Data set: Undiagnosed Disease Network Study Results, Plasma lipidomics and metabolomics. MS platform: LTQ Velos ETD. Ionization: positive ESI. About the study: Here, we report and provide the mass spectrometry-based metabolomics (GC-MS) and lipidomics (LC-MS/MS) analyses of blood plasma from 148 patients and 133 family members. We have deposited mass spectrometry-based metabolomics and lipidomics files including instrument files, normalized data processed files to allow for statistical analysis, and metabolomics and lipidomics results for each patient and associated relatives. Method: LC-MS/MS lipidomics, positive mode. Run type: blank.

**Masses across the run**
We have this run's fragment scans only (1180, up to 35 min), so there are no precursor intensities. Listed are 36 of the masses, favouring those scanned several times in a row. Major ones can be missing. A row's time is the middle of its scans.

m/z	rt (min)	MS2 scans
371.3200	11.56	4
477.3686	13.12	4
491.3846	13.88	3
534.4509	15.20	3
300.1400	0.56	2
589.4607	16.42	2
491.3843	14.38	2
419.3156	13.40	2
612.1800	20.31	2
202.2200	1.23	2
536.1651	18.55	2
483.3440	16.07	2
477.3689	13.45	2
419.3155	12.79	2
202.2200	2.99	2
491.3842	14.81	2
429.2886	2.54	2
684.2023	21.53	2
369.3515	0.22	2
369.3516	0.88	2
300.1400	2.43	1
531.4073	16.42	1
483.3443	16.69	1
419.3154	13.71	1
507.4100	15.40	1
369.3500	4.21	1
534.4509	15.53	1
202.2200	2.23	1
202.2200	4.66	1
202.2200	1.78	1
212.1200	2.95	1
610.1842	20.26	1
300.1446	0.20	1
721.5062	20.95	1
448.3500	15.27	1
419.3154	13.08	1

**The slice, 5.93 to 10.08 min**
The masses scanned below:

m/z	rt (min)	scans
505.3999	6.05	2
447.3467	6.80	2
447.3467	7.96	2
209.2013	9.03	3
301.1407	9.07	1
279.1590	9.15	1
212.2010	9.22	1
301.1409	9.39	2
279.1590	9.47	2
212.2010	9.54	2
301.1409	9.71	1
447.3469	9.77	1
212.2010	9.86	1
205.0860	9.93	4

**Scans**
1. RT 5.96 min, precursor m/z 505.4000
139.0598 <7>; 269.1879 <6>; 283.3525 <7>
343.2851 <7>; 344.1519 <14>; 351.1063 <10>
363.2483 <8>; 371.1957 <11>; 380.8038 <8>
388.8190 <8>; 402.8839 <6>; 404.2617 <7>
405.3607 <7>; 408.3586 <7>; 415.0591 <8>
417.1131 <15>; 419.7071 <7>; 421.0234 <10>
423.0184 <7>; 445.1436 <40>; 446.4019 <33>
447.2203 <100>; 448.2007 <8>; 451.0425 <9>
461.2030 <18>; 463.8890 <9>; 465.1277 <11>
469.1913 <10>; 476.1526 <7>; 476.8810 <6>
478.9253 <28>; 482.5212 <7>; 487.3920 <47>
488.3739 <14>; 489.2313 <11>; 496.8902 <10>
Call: Neutral losses: NH3 to 488.3739, H2O to 487.3920. No formula scored well. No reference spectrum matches.

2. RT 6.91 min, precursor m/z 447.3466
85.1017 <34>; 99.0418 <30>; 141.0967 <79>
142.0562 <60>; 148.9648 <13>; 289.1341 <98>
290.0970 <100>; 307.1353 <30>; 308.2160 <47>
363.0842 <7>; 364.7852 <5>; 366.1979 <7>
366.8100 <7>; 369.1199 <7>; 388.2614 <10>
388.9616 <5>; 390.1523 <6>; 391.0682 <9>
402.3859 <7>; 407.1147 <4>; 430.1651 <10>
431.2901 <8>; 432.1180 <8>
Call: Tentative composition C28H47O4+. Some main peaks are unassigned, so the spectrum may be mixed.

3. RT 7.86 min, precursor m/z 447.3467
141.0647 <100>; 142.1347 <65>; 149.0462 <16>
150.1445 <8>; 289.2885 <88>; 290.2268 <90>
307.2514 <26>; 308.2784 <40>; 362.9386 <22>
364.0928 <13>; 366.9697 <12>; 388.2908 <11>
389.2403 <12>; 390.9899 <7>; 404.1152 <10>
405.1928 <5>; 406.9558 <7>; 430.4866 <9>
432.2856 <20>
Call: Tentative composition C28H47O4+. Some main peaks are unassigned, so the spectrum may be mixed.

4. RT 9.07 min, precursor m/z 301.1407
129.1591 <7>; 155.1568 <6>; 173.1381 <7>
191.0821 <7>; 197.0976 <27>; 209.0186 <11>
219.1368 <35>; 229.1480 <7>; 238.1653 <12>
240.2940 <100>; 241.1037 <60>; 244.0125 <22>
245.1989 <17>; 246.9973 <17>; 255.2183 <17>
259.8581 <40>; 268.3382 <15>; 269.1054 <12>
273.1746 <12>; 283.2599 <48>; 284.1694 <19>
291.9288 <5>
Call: Tentative composition C16H22NaO4+. This scan alone may not settle the call. Some main peaks are unassigned, so the spectrum may be mixed.

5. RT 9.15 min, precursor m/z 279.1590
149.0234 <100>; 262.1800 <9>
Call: C16H23O4+; most likely C16H22O4 as [M+H]+. No structure assigned. Class: Benzene and substituted derivatives.
Annotated peaks: 149.0234 C8H5O3+ (C8H18O lost)

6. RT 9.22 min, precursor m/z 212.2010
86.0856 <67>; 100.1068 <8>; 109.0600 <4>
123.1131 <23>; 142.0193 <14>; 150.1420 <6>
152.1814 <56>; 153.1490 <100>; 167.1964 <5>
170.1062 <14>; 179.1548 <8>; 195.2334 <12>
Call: Tentative composition C13H26NO+. This scan alone may not settle the call. Some main peaks are unassigned, so the spectrum may be mixed.

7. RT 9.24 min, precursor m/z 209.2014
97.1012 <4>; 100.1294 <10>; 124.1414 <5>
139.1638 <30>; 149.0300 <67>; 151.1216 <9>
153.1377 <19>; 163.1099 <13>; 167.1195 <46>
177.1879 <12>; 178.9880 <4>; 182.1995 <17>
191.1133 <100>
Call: Tentative composition C13H25N2+. This scan alone may not settle the call. Some main peaks are unassigned, so the spectrum may be mixed.

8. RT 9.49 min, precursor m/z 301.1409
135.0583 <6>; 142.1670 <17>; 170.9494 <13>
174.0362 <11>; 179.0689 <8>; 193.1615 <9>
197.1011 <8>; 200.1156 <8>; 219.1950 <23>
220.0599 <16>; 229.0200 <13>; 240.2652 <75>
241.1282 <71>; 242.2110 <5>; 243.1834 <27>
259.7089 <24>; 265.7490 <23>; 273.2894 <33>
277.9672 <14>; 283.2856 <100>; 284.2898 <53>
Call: Tentative composition C16H22NaO4+. This scan alone may not settle the call. Some main peaks are unassigned, so the spectrum may be mixed.

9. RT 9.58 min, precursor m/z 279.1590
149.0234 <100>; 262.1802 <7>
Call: C16H23O4+; most likely C16H22O4 as [M+H]+. No structure assigned. Class: Benzene and substituted derivatives. This scan alone may not settle the call.
Chance of each structure for C16H22O4 [M+H]+: Diisobutyl phthalate, CC(C)COC(=O)c1ccccc1C(=O)OCC(C)C: 27%; Dibutyl phthalate, CCCCOC(=O)c1ccccc1C(=O)OCCCC: 5%; Octyl hydrogen phthalate, CCCCCCCCOC(=O)c1ccccc1C(=O)O: 5%; none of these: 63%
Annotated peaks: 149.0234 C8H5O3+ (C8H18O lost)

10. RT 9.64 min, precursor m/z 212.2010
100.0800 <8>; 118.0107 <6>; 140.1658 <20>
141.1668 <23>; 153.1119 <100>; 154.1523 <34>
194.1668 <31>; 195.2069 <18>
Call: Tentative composition C13H26NO+. Some main peaks are unassigned, so the spectrum may be mixed.

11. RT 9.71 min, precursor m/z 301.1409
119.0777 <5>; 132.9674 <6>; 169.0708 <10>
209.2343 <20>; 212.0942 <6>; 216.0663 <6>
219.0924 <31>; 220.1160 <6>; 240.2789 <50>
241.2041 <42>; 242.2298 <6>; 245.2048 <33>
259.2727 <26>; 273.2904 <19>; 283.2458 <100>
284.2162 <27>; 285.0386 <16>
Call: Tentative composition C16H22NaO4+. This scan alone may not settle the call. Some main peaks are unassigned, so the spectrum may be mixed.

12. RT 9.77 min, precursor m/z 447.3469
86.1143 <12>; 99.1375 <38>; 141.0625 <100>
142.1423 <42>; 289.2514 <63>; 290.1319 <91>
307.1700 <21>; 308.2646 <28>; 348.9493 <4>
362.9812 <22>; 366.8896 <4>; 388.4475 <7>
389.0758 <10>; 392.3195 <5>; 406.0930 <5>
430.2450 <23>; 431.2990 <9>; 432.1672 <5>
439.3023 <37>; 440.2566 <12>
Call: Tentative composition C28H47O4+. Some main peaks are unassigned, so the spectrum may be mixed.

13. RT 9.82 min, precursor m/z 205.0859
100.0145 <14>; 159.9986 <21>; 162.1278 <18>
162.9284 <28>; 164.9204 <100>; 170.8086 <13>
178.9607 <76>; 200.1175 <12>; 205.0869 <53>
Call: Likely inorganic or metal-containing ion.

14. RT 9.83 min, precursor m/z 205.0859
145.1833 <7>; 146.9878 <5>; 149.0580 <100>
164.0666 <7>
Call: Tentative composition C12H13O3+. This scan alone may not settle the call. Some main peaks are unassigned, so the spectrum may be mixed.

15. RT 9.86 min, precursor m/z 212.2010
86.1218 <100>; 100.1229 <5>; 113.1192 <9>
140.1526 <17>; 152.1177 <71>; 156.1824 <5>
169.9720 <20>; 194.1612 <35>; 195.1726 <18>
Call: Tentative composition C13H26NO+. This scan alone may not settle the call. Some main peaks are unassigned, so the spectrum may be mixed.

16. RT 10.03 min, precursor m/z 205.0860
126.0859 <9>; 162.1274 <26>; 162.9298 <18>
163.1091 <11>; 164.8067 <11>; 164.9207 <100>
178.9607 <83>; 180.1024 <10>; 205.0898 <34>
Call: Likely inorganic or metal-containing ion.

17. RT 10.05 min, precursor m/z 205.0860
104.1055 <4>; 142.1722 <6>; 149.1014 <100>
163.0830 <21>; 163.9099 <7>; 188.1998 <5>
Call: Tentative composition C12H13O3+. This scan alone may not settle the call. Some main peaks are unassigned, so the spectrum may be mixed.

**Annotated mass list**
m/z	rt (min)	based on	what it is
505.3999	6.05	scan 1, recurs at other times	no label (perhaps background, or a peak's tail)
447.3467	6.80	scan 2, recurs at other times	tentatively C28H47O4+ (the spectrum may be mixed) (perhaps background, or a peak's tail)
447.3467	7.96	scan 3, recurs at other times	tentatively C28H47O4+ (the spectrum may be mixed) (perhaps background, or a peak's tail)
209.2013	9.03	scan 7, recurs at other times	tentatively C13H25N2+ (the spectrum may be mixed) (perhaps background, or a peak's tail)
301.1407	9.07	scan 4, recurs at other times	tentatively C16H22NaO4+ (the spectrum may be mixed) (perhaps background, or a peak's tail)
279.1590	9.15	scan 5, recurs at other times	probably C16H22O4 [M+H]+ (perhaps background, or a peak's tail)
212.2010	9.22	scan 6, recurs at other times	tentatively C13H26NO+ (the spectrum may be mixed) (perhaps background, or a peak's tail)
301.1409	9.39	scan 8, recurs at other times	tentatively C16H22NaO4+ (the spectrum may be mixed) (perhaps background, or a peak's tail)
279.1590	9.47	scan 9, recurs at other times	probably C16H22O4 [M+H]+ (perhaps background, or a peak's tail)
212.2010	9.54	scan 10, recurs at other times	tentatively C13H26NO+ (the spectrum may be mixed) (perhaps background, or a peak's tail)
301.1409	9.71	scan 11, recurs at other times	tentatively C16H22NaO4+ (the spectrum may be mixed) (perhaps background, or a peak's tail)
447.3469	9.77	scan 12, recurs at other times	tentatively C28H47O4+ (the spectrum may be mixed) (perhaps background, or a peak's tail)
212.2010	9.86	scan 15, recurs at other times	tentatively C13H26NO+ (the spectrum may be mixed) (perhaps background, or a peak's tail)
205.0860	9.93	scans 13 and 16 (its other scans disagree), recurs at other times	probably an inorganic or metal-containing ion (perhaps background, or a peak's tail)